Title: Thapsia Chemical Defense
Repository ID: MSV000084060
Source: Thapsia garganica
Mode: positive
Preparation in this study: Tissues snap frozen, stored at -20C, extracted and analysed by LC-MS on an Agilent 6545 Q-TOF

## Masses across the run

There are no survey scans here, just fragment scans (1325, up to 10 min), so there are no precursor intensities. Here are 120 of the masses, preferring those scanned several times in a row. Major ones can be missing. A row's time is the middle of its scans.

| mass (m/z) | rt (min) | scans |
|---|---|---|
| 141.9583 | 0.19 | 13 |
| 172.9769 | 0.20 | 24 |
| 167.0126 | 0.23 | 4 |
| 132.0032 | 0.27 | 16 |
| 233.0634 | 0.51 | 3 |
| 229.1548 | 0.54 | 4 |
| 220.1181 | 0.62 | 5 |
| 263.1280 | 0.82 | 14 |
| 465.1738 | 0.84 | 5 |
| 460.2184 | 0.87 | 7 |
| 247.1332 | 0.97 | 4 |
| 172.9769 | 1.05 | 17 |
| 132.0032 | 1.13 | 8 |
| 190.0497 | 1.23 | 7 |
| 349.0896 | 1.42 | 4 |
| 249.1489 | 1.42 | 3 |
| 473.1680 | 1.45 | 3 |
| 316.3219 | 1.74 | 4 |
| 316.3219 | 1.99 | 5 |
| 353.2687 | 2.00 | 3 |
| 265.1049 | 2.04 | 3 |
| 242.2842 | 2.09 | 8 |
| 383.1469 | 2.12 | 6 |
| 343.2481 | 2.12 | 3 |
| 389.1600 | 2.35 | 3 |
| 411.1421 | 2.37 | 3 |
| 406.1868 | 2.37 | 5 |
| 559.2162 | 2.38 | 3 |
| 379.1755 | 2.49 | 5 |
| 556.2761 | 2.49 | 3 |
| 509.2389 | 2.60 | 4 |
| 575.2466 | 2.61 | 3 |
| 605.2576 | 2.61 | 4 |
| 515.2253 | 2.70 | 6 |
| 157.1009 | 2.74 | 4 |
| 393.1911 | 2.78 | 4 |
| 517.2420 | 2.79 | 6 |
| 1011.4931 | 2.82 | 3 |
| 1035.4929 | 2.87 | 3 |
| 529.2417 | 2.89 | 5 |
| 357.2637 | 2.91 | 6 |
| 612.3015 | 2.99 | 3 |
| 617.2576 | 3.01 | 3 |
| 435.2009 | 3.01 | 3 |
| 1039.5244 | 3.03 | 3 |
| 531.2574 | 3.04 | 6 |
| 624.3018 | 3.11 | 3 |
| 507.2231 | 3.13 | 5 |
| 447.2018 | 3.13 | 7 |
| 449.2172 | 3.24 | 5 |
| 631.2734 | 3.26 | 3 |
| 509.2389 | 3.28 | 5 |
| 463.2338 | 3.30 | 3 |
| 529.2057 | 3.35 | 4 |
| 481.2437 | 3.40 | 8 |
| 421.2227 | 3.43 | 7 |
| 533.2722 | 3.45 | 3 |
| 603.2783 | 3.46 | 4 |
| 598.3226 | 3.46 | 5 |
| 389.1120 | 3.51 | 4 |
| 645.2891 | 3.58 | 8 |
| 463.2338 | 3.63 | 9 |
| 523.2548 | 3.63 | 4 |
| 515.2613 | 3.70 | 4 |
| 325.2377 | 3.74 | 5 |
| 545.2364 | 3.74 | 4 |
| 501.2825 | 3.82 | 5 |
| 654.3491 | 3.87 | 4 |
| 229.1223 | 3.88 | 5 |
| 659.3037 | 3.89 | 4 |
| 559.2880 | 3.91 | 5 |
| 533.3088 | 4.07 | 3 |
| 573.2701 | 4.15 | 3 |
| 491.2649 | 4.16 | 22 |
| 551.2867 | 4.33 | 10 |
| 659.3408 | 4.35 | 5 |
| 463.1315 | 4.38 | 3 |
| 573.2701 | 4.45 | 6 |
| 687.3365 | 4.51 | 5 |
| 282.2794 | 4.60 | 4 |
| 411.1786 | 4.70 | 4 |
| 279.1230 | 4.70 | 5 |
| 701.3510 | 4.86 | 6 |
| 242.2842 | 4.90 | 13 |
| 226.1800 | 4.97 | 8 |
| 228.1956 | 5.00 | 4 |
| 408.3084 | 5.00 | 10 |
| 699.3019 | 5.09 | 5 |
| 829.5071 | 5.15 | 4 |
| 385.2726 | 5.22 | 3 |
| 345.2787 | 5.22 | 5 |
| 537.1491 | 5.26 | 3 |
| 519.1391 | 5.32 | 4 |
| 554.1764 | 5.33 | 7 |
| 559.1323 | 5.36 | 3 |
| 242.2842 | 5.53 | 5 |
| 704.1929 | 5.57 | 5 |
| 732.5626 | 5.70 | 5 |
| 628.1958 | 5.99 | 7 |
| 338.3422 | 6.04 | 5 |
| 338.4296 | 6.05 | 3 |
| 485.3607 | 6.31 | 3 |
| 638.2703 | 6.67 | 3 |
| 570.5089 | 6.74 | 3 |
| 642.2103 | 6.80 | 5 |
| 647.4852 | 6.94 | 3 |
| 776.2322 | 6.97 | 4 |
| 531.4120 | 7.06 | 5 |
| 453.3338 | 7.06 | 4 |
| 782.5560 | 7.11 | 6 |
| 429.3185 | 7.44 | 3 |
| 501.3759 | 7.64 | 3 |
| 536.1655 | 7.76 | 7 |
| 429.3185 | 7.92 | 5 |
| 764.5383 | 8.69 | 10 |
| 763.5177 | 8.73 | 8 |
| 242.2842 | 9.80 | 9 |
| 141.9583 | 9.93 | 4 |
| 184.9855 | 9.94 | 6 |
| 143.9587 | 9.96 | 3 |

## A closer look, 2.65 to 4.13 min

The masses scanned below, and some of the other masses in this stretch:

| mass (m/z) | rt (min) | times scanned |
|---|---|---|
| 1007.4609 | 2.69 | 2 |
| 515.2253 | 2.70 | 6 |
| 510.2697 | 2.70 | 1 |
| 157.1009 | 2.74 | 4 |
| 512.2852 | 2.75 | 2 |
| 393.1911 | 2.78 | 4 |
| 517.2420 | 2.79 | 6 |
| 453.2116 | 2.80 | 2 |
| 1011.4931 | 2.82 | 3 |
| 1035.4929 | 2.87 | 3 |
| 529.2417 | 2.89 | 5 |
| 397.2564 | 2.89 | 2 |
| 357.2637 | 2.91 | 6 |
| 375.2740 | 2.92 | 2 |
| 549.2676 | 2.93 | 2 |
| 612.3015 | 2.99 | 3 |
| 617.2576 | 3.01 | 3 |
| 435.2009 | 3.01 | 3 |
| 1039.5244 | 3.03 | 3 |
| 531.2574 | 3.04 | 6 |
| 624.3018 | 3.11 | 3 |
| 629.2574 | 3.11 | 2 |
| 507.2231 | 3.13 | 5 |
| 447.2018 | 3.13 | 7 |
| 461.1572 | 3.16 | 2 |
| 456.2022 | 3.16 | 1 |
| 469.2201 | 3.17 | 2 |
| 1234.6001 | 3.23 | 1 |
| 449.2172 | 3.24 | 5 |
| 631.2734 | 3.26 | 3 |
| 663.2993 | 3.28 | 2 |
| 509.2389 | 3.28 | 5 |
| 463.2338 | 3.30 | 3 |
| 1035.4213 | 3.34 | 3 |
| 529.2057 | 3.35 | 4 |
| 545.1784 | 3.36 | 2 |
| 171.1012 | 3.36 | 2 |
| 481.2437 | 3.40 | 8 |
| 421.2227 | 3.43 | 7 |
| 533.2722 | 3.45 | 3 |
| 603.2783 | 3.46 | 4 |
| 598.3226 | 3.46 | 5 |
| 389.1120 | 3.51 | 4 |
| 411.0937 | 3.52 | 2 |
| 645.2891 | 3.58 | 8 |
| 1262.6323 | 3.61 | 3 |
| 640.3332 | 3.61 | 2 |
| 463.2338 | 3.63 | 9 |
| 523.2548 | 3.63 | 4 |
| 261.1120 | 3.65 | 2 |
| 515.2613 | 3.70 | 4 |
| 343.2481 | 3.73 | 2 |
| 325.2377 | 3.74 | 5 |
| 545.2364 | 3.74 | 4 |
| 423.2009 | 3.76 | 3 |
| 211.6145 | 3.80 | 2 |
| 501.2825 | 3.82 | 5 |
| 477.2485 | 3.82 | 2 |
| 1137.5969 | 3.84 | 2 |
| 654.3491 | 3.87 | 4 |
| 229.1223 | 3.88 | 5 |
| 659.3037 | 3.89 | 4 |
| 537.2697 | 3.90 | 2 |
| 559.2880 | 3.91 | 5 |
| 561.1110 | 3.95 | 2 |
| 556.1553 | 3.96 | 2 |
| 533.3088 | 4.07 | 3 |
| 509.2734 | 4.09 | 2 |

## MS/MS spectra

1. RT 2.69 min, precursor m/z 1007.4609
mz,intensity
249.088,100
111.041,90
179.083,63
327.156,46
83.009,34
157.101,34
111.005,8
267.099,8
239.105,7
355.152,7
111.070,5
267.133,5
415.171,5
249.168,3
Ion formula probably C52H72NaO18+. A better scan would help confirm this. (p = 0.84).
Peaks:
  m/z 83.009 C2H4NaO2+
  m/z 111.005 C3H4NaO3+
  m/z 111.041 C4H8NaO2+
  m/z 157.101 C12H13+
  m/z 249.088 C15H14NaO2+
  m/z 267.133 C16H20NaO2+

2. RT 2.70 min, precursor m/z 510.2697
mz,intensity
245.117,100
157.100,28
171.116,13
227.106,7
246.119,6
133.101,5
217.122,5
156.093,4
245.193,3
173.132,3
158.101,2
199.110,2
C26H40NO9+; most likely C26H36O9 as [M+NH4]+. No structure assigned. (p = 0.83).
Peaks:
  m/z 133.101 C10H13+
  m/z 157.100 C12H13+
  m/z 171.116 C13H15+
  m/z 217.122 C14H17O2+
  m/z 227.106 C15H15O2+
  m/z 245.117 C15H17O3+

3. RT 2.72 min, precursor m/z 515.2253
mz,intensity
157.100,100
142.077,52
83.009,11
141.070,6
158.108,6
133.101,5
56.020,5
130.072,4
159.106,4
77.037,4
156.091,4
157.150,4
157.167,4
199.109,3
Comes out with scan 2, and the two masses fit one molecule, C26H36O9, as [M+NH4]+ there and [M+Na]+ here. So this ion is probably C26H36NaO9+.
Peaks:
  m/z 77.037 C6H5+
  m/z 83.009 C2H4NaO2+
  m/z 133.101 C10H13+
  m/z 141.070 C11H9+
  m/z 142.077 C11H10+•
  m/z 157.100 C12H13+

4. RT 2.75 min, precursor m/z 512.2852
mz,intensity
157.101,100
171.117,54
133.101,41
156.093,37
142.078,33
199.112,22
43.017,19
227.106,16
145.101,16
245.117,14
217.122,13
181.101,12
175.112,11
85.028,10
C26H42NO9+; most likely C26H38O9 as [M+NH4]+. No structure assigned. (p = 0.78).
Peaks:
  m/z 43.017 C2H3O+
  m/z 85.028 C4H5O2+
  m/z 133.101 C10H13+
  m/z 142.078 C11H10+•
  m/z 145.101 C11H13+
  m/z 156.093 C12H12+•
  m/z 157.101 C12H13+
  m/z 171.117 C13H15+
  m/z 175.112 C12H15O+
  m/z 181.101 C14H13+
  m/z 199.112 C14H15O+
  m/z 217.122 C14H17O2+
  m/z 227.106 C15H15O2+
  m/z 245.117 C15H17O3+

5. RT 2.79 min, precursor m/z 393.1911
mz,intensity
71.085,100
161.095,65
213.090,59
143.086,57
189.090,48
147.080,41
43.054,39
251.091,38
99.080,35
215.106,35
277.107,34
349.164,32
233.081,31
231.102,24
C21H29O7+; most likely C21H28O7 as [M+H]+. No structure assigned. (p = 0.80).
Peaks:
  m/z 43.054 C3H7+
  m/z 71.085 C5H11+
  m/z 99.080 C6H11O+
  m/z 143.086 C11H11+
  m/z 147.080 C10H11O+
  m/z 161.095 C11H13O+
  m/z 189.090 C12H13O2+
  m/z 213.090 C14H13O2+ (loss of C7H16O5)
  m/z 215.106 C14H15O2+ (loss of C7H14O5)
  m/z 231.102 C14H15O3+ (loss of C7H14O4)
  m/z 233.081 C13H13O4+ (loss of C8H16O3)
  m/z 251.091 C13H15O5+ (loss of C8H14O2)
  m/z 277.107 C15H17O5+ (loss of C6H12O2)
  m/z 349.164 C19H25O6+ (loss of C2H4O)

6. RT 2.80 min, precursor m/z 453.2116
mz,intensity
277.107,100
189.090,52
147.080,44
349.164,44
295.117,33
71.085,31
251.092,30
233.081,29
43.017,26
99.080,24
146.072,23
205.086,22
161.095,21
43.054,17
C23H33O9+; most likely C23H32O9 as [M+H]+. No structure assigned. (p = 0.94).
Peaks:
  m/z 43.017 C2H3O+
  m/z 43.054 C3H7+
  m/z 71.085 C5H11+
  m/z 99.080 C6H11O+
  m/z 146.072 C10H10O+•
  m/z 147.080 C10H11O+
  m/z 161.095 C11H13O+
  m/z 189.090 C12H13O2+
  m/z 205.086 C12H13O3+
  m/z 233.081 C13H13O4+
  m/z 251.092 C13H15O5+
  m/z 277.107 C15H17O5+ (loss of C8H16O4)
  m/z 295.117 C15H19O6+ (loss of C8H14O3)
  m/z 349.164 C19H25O6+ (loss of C4H8O3)

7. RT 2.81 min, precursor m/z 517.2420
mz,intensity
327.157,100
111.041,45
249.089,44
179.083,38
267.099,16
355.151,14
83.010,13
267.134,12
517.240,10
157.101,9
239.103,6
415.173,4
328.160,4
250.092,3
Comes out with scan 4, and together they fit one molecule, C26H38O9, as [M+NH4]+ there and [M+Na]+ here. From this scan alone: Ion formula probably C28H37O9+. A better scan would help confirm this. (p = 0.68).
Peaks:
  m/z 157.101 C12H13+
  m/z 249.089 C17H13O2+
  m/z 327.157 C20H23O4+ (loss of C8H14O5)
  m/z 355.151 C21H23O5+ (loss of C7H14O4)
  m/z 415.173 C23H27O7+ (loss of C5H10O2)
  m/z 517.240 C28H37O9+ (precursor)

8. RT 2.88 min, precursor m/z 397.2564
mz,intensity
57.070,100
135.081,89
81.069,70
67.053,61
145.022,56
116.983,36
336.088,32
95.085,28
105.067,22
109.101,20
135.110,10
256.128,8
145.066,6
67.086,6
Ion formula probably C22H37O6+. A better scan would help confirm this. (p = 0.68).
Peaks:
  m/z 57.070 C4H9+
  m/z 67.053 C5H7+
  m/z 81.069 C6H9+
  m/z 95.085 C7H11+
  m/z 109.101 C8H13+
  m/z 135.081 C9H11O+

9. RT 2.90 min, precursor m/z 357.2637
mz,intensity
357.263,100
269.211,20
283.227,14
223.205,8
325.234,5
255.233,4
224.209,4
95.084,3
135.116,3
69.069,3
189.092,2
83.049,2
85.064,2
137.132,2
C20H37O5+; most likely C20H36O5 as [M+H]+. No structure assigned. A better scan would help confirm this. (p = 0.85).
Peaks:
  m/z 69.069 C5H9+
  m/z 83.049 C5H7O+
  m/z 85.064 C5H9O+
  m/z 95.084 C7H11+
  m/z 135.116 C10H15+
  m/z 137.132 C10H17+
  m/z 189.092 C12H13O2+
  m/z 223.205 C15H27O+ (loss of C5H10O4)
  m/z 255.233 C16H31O2+ (loss of C4H6O3)
  m/z 269.211 C16H29O3+ (loss of C4H8O2)
  m/z 283.227 C17H31O3+ (loss of C3H6O2)
  m/z 357.263 C20H37O5+ (precursor)

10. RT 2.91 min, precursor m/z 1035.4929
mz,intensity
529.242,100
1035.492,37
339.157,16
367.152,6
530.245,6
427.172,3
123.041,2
The ion is C54H76NaO18+. Some main peaks are unassigned, so the spectrum may be mixed.

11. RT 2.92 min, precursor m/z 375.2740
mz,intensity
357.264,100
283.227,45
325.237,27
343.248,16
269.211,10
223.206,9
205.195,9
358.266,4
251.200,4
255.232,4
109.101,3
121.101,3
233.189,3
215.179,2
C20H39O6+; most likely C20H38O6 as [M+H]+. No structure assigned. (p = 0.95).
Ranked candidates for C20H38O6 [M+H]+:
  20% COC(=O)CCCCCCCCCCCCCCC(=O)OCC(O)CO (in silico)
  80% not listed
Peaks:
  m/z 205.195 C15H25+
  m/z 223.206 C15H27O+ (loss of C5H12O5)
  m/z 269.211 C16H29O3+ (loss of C4H10O3)
  m/z 283.227 C17H31O3+ (loss of C3H8O3)
  m/z 325.237 C19H33O4+
  m/z 343.248 C19H35O5+ (loss of CH4O)
  m/z 357.264 C20H37O5+ (loss of H2O)

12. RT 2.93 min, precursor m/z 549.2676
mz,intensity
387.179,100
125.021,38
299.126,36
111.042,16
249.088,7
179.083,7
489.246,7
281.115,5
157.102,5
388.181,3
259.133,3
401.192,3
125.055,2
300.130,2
Ion formula probably C27H42NaO10+. (p = 0.71).
Peaks:
  m/z 111.042 C4H8NaO2+
  m/z 125.021 C4H6NaO3+
  m/z 157.102 C12H13+
  m/z 387.179 C20H28NaO6+ (loss of C7H14O4)
  m/z 489.246 C25H38NaO8+ (loss of C2H4O2)

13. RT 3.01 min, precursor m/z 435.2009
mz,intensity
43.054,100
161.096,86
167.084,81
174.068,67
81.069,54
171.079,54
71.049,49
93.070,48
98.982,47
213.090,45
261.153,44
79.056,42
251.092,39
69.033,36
Ion formula probably C23H31O8+. (p = 0.82).
Peaks:
  m/z 43.054 C3H7+
  m/z 69.033 C4H5O+
  m/z 71.049 C4H7O+
  m/z 81.069 C6H9+
  m/z 93.070 C7H9+
  m/z 161.096 C11H13O+
  m/z 167.084 C13H11+
  m/z 171.079 C12H11O+
  m/z 174.068 C11H10O2+•
  m/z 213.090 C14H13O2+
  m/z 251.092 C13H15O5+ (loss of C10H16O3)

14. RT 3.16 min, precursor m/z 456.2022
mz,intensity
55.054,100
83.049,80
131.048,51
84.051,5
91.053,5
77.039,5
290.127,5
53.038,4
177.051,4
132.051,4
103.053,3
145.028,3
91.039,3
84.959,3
C25H30NO7+; most likely C25H26O7 as [M+NH4]+. No structure assigned. Another ion of the same compound would help confirm this. (p = 0.90).
Peaks:
  m/z 53.038 C4H5+
  m/z 55.054 C4H7+
  m/z 77.039 C6H5+
  m/z 83.049 C5H7O+
  m/z 91.053 C7H7+
  m/z 131.048 C9H7O+

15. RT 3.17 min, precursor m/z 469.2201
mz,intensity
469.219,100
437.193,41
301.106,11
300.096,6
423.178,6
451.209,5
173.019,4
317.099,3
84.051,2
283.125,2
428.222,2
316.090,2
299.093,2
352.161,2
C25H34NaO7+; most likely C25H34O7 as [M+Na]+. No structure assigned. (p = 0.91).
Ranked candidates for C25H34O7 [M+Na]+:
  6% Atranone U, COC1(C)OC2C(C)=CCC3=C(C(C)C)C(O)C(=O)OC3(C)CCC(C)=C3OC(=O)C1C32
  4% COCOc1cc(O)cc2c1C(=O)OC(C)C(C)C=CC(C)C1OC(C)(C)OC1CC=C2
  90% not listed
Peaks:
  m/z 173.019 C8H6NaO3+
  m/z 300.096 C15H17NaO5+•
  m/z 423.178 C23H28NaO6+ (loss of C2H6O)
  m/z 437.193 C24H30NaO6+ (loss of CH4O)
  m/z 451.209 C25H32NaO6+ (loss of H2O)
  m/z 469.219 C25H34NaO7+ (precursor)

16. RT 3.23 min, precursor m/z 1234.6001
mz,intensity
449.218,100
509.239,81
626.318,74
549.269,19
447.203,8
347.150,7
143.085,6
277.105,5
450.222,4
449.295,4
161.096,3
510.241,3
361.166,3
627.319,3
C62H92NO24+; most likely C31H44O12 as [2M+NH4]+. No structure assigned. Another ion of the same compound would help confirm this. (p = 0.91).
Peaks:
  m/z 143.085 C11H11+
  m/z 277.105 C15H17O5+

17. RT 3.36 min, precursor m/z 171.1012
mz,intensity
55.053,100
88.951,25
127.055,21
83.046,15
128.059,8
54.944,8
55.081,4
The ion is C9H15O3+. (p = 0.94).
Ranked candidates for C9H14O3 [M+H]+:
  10% 4-hydroxybut-2-enyl 2-methylbut-2-enoate, CC=C(C)C(=O)OCC=CCO
  7% 3-oxobutyl 2-methylbut-2-enoate, CC=C(C)C(=O)OCCC(C)=O
  6% 4-hydroxybut-2-enyl 3-methylbut-2-enoate, CC(C)=CC(=O)OCC=CCO
  3% 3-oxobutyl 3-methylbut-2-enoate, CC(=O)CCOC(=O)C=C(C)C
  74% not listed
Peaks:
  m/z 55.053 C4H7+ (loss of C5H8O3)

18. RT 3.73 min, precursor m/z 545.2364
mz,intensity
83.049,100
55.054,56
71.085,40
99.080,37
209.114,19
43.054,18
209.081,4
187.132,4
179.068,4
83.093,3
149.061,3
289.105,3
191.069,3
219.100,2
[M+Na]+ of C27H38O10; best candidate, uncertain: Neohelmanthicin C, CC=C(C)C(=O)OC(c1cc(OC)c2c(c1)OCO2)C(C)OC(=O)C(C)(O)C(C)OC(=O)CCCCC. (p = 0.58).
Ranked candidates for C27H38O10 [M+Na]+:
  58% Neohelmanthicin C, CC=C(C)C(=O)OC(c1cc(OC)c2c(c1)OCO2)C(C)OC(=O)C(C)(O)C(C)OC(=O)CCCCC
  42% not listed
Peaks:
  m/z 43.054 C3H7+
  m/z 55.054 C4H7+
  m/z 71.085 C5H11+
  m/z 83.049 C5H7O+
  m/z 99.080 C6H11O+
  m/z 209.081 C11H13O4+
  m/z 209.114 C10H18NaO3+

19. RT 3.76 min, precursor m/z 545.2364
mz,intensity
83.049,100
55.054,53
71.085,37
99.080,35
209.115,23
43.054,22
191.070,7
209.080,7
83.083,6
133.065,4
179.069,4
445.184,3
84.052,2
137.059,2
[M+Na]+ of C27H38O10; best candidate, uncertain: Neohelmanthicin C, CC=C(C)C(=O)OC(c1cc(OC)c2c(c1)OCO2)C(C)OC(=O)C(C)(O)C(C)OC(=O)CCCCC. (p = 0.58).
Ranked candidates for C27H38O10 [M+Na]+:
  58% Neohelmanthicin C, CC=C(C)C(=O)OC(c1cc(OC)c2c(c1)OCO2)C(C)OC(=O)C(C)(O)C(C)OC(=O)CCCCC
  42% not listed
Peaks:
  m/z 43.054 C3H7+
  m/z 55.054 C4H7+
  m/z 71.085 C5H11+
  m/z 83.049 C5H7O+
  m/z 99.080 C6H11O+
  m/z 191.070 C11H11O3+
  m/z 209.080 C11H13O4+
  m/z 209.115 C10H18NaO3+

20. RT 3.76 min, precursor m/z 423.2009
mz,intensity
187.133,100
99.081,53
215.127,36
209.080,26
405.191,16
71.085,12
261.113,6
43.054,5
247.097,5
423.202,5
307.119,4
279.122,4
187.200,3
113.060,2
Ion formula probably C22H31O8+. A better scan would help confirm this. (p = 0.79).
Peaks:
  m/z 43.054 C3H7+
  m/z 71.085 C5H11+
  m/z 99.081 C6H11O+
  m/z 187.133 C10H19O3+
  m/z 209.080 C11H13O4+
  m/z 215.127 C11H19O4+
  m/z 247.097 C14H15O4+ (loss of C8H16O4)
  m/z 261.113 C15H17O4+ (loss of C7H14O4)
  m/z 405.191 C22H29O7+ (loss of H2O)
  m/z 423.202 C22H31O8+ (precursor)

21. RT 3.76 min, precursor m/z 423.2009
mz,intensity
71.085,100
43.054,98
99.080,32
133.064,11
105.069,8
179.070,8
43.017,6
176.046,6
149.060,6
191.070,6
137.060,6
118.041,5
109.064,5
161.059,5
Ion formula probably C22H31O8+. A better scan would help confirm this. (p = 0.78).
Peaks:
  m/z 43.017 C2H3O+
  m/z 43.054 C3H7+
  m/z 71.085 C5H11+
  m/z 99.080 C6H11O+
  m/z 105.069 C8H9+
  m/z 109.064 C7H9O+
  m/z 133.064 C9H9O+
  m/z 137.060 C8H9O2+
  m/z 149.060 C9H9O2+
  m/z 161.059 C10H9O2+
  m/z 179.070 C10H11O3+
  m/z 191.070 C11H11O3+

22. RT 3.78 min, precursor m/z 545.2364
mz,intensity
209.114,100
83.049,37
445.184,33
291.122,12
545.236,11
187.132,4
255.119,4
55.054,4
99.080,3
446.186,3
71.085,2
Likely Neohelmanthicin C, CC=C(C)C(=O)OC(c1cc(OC)c2c(c1)OCO2)C(C)OC(=O)C(C)(O)C(C)OC(=O)CCCCC (C27H38O10, [M+Na]+). (p = 0.73).
Ranked candidates for C27H38O10 [M+Na]+:
  73% Neohelmanthicin C, CC=C(C)C(=O)OC(c1cc(OC)c2c(c1)OCO2)C(C)OC(=O)C(C)(O)C(C)OC(=O)CCCCC
  27% not listed
Peaks:
  m/z 83.049 C5H7O+ (piece *C(=O)C(C)=CC)
  m/z 187.132 C10H19O3+ (piece *C(C)(O)C(C)OC(=O)CCCCC)
  m/z 209.114 C10H18NaO3+
  m/z 291.122 C16H19O5+ (piece *C(C)C(OC(=O)C(C)=CC)c1cc(OC)c2c(c1)OCO2)
  m/z 545.236 C27H38NaO10+ (precursor)

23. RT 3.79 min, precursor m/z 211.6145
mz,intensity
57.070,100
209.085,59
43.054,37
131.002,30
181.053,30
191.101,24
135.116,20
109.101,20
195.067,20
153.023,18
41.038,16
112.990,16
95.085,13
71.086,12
No formula scored well. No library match.

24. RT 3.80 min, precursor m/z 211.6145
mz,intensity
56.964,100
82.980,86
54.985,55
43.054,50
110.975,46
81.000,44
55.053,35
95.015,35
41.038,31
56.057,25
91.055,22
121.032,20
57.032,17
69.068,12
No formula scored well. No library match.

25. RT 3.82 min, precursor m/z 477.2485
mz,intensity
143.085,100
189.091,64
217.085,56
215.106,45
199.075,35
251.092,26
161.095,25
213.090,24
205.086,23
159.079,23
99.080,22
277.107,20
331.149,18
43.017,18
Ion formula probably C26H37O8+. (p = 0.57).
Peaks:
  m/z 43.017 C2H3O+
  m/z 99.080 C6H11O+
  m/z 143.085 C11H11+
  m/z 159.079 C11H11O+
  m/z 161.095 C11H13O+
  m/z 189.091 C12H13O2+
  m/z 199.075 C13H11O2+
  m/z 205.086 C12H13O3+
  m/z 213.090 C14H13O2+
  m/z 215.106 C14H15O2+
  m/z 217.085 C13H13O3+
  m/z 251.092 C13H15O5+
  m/z 277.107 C15H17O5+

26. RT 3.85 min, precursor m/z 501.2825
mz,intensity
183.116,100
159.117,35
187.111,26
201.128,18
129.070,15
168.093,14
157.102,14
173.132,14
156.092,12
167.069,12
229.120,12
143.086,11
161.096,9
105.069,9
Ion formula probably C29H41O7+. (p = 0.65).
Peaks:
  m/z 105.069 C8H9+
  m/z 129.070 C10H9+
  m/z 143.086 C11H11+
  m/z 156.092 C12H12+•
  m/z 159.117 C12H15+
  m/z 161.096 C11H13O+
  m/z 167.069 C9H11O3+
  m/z 168.093 C13H12+•
  m/z 173.132 C13H17+
  m/z 183.116 C14H15+
  m/z 187.111 C13H15O+
  m/z 201.128 C14H17O+
  m/z 229.120 C15H17O2+

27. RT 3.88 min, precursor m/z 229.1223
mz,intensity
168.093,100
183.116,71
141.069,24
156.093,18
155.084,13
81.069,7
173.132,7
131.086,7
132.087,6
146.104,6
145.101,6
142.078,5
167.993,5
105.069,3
The ion is C15H17O2+. (p = 1.00).
Peaks:
  m/z 81.069 C6H9+ (loss of C9H8O2)
  m/z 131.086 C10H11+ (loss of C5H6O2)
  m/z 141.069 C11H9+ (loss of C4H8O2)
  m/z 145.101 C11H13+ (loss of C4H4O2)
  m/z 155.084 C12H11+ (loss of C3H6O2)
  m/z 156.093 C12H12+•
  m/z 168.093 C13H12+•
  m/z 173.132 C13H17+ (loss of C2O2)
  m/z 183.116 C14H15+ (loss of CH2O2)

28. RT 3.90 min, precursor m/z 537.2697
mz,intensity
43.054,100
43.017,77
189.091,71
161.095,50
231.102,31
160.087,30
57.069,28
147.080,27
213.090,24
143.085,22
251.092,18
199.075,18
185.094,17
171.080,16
C28H41O10+; most likely C28H40O10 as [M+H]+. No structure assigned. (p = 0.91).
Peaks:
  m/z 43.017 C2H3O+
  m/z 43.054 C3H7+
  m/z 57.069 C4H9+
  m/z 143.085 C11H11+
  m/z 147.080 C10H11O+
  m/z 160.087 C11H12O+•
  m/z 161.095 C11H13O+
  m/z 171.080 C12H11O+
  m/z 185.094 C13H13O+
  m/z 189.091 C12H13O2+
  m/z 199.075 C13H11O2+
  m/z 213.090 C14H13O2+
  m/z 231.102 C14H15O3+
  m/z 251.092 C13H15O5+

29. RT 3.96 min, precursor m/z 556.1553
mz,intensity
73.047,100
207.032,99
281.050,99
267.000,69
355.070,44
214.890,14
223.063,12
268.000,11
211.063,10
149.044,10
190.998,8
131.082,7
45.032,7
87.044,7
Low-mass fragments fit 87.044 C4H7O2+, 45.032 C2H5O+. No formula scored well. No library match.

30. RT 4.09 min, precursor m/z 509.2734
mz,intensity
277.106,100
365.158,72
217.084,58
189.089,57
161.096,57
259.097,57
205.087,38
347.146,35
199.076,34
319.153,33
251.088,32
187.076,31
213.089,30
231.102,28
C27H41O9+; most likely C27H40O9 as [M+H]+. No structure assigned. (p = 0.94).
Peaks:
  m/z 161.096 C11H13O+
  m/z 187.076 C12H11O2+
  m/z 189.089 C12H13O2+
  m/z 213.089 C14H13O2+
  m/z 217.084 C13H13O3+
  m/z 231.102 C14H15O3+
  m/z 259.097 C15H15O4+
  m/z 277.106 C15H17O5+
  m/z 319.153 C18H23O5+ (loss of C9H18O4)
  m/z 347.146 C19H23O6+ (loss of C8H18O3)
  m/z 365.158 C19H25O7+ (loss of C8H16O2)

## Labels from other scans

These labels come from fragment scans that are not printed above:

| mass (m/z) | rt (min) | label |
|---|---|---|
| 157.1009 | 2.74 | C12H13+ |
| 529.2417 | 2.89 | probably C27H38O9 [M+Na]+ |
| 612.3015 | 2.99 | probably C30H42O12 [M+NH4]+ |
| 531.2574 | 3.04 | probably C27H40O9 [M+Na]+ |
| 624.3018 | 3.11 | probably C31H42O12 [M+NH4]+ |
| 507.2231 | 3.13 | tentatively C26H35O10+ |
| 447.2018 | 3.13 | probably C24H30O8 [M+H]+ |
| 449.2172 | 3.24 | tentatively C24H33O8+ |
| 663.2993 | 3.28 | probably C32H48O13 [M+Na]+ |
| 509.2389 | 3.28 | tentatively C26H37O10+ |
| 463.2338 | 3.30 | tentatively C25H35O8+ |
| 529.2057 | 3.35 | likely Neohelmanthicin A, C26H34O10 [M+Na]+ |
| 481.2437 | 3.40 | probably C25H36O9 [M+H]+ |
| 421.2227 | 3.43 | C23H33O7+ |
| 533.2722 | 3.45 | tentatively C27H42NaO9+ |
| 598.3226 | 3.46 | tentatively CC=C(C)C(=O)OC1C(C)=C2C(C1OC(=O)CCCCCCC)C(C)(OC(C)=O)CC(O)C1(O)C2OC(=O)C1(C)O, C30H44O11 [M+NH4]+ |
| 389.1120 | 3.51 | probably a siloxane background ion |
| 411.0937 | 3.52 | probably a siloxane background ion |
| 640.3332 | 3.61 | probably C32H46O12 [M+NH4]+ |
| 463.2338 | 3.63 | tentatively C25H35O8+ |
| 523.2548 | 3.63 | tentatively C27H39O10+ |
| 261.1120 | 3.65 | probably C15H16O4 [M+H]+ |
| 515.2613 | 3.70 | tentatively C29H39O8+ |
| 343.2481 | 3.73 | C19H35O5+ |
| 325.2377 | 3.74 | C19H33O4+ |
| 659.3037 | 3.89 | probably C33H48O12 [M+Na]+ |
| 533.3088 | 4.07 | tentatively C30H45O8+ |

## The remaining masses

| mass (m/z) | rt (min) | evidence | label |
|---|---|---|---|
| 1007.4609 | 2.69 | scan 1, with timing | probably [2M+Na]+ of the molecule that gives 510.2697 (C26H36O9) |
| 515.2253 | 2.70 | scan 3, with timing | probably [M+Na]+ of the molecule that gives 510.2697 (C26H36O9) |
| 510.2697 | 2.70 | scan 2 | probably C26H36O9 [M+NH4]+ |
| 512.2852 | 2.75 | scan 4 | probably C26H38O9 [M+NH4]+ |
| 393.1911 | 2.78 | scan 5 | probably C21H28O7 [M+H]+ |
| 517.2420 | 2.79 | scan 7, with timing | tentatively C28H37O9+, though it may just be [M+Na]+ of the molecule that gives 512.2852 (C26H38O9) |
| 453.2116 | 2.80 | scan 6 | probably C23H32O9 [M+H]+ |
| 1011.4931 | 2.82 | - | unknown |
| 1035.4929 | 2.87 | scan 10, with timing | probably [2M+Na]+ of the molecule that gives 529.2417 (C27H38O9) |
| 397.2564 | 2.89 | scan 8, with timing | tentatively C22H37O6+, though it may just be [M+Na]+ of the molecule that gives 375.2740 (C20H38O6) |
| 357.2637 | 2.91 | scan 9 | probably C20H36O5 [M+H]+ |
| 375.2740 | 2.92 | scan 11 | probably C20H38O6 [M+H]+ |
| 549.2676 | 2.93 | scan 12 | tentatively C27H42NaO10+ |
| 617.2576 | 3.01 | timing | probably [M+Na]+ of the molecule that gives 612.3015 (C30H42O12) |
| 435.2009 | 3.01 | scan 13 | tentatively C23H31O8+ |
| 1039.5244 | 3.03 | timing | probably [2M+Na]+ of the molecule that gives 531.2574 (C27H40O9) |
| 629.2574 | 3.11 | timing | probably [M+Na]+ of the molecule that gives 624.3018 (C31H42O12) |
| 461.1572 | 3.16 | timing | probably [M+Na]+ of the molecule that gives 456.2022 (C25H26O7) |
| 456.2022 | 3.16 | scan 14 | probably C25H26O7 [M+NH4]+ |
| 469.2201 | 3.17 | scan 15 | probably C25H34O7 [M+Na]+ |
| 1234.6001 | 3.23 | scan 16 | probably C31H44O12 [2M+NH4]+ |
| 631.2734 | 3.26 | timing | probably [M+Na]+ of the molecule that gives 1234.6001 (C31H44O12) |
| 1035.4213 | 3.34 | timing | probably [2M+Na]+ of the molecule that gives 529.2057 (likely Neohelmanthicin A) |
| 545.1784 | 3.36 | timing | probably [M+K]+ of the molecule that gives 529.2057 (likely Neohelmanthicin A) |
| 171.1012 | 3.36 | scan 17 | C9H15O3+ |
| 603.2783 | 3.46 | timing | probably [M+Na]+ of the molecule that gives 598.3226 (C30H44O11) |
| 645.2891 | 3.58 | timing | probably [M+Na]+ of the molecule that gives 640.3332 (C32H46O12) |
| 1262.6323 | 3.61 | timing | probably [2M+NH4]+ of the molecule that gives 640.3332 (C32H46O12) |
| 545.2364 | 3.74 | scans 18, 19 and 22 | likely Neohelmanthicin C, C27H38O10 [M+Na]+ |
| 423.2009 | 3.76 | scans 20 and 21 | tentatively C22H31O8+ |
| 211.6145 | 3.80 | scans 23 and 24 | unknown |
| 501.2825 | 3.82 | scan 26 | tentatively C29H41O7+ |
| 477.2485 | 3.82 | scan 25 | tentatively C26H37O8+ |
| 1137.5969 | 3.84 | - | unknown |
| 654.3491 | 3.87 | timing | probably [M+NH4]+ of the molecule that gives 659.3037 (C33H48O12) |
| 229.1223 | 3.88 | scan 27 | C15H17O2+ |
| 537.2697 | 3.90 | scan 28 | probably C28H40O10 [M+H]+ |
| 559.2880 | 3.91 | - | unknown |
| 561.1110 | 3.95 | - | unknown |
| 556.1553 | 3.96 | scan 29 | unknown |
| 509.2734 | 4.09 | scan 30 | probably C27H40O9 [M+H]+ |

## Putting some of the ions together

- At 2.70 min, 3 masses probably come from one molecule, C26H36O9: 510.2697 [M+NH4]+, 515.2253 [M+Na]+ and 1007.4609 [2M+Na]+.
- At 2.89 min, 2 masses probably come from one molecule, C27H38O9: 529.2417 [M+Na]+ and 1035.4929 [2M+Na]+.
- At 2.99 min, 2 masses probably come from one molecule, C30H42O12: 612.3015 [M+NH4]+ and 617.2576 [M+Na]+.
- At 3.04 min, 2 masses probably come from one molecule, C27H40O9: 531.2574 [M+Na]+ and 1039.5244 [2M+Na]+.
- At 3.11 min, 2 masses probably come from one molecule, C31H42O12: 624.3018 [M+NH4]+ and 629.2574 [M+Na]+.
- At 3.16 min, 2 masses probably come from one molecule, C25H26O7: 456.2022 [M+NH4]+ and 461.1572 [M+Na]+.
- At 3.23 min, 2 masses probably come from one molecule, C31H44O12: 1234.6001 [2M+NH4]+ and 631.2734 [M+Na]+.
- At 3.35 min, 3 masses probably come from one molecule, likely Neohelmanthicin A (C26H34O10): 529.2057 [M+Na]+, 545.1784 [M+K]+ and 1035.4213 [2M+Na]+.
- At 3.46 min, 2 masses probably come from one molecule, tentatively CC=C(C)C(=O)OC1C(C)=C2C(C1OC(=O)CCCCCCC)C(C)(OC(C)=O)CC(O)C1(O)C2OC(=O)C1(C)O (C30H44O11): 598.3226 [M+NH4]+ and 603.2783 [M+Na]+.
- At 3.61 min, 3 masses probably come from one molecule, C32H46O12: 640.3332 [M+NH4]+, 645.2891 [M+Na]+ and 1262.6323 [2M+NH4]+.
- At 3.89 min, 2 masses probably come from one molecule, C33H48O12: 659.3037 [M+Na]+ and 654.3491 [M+NH4]+.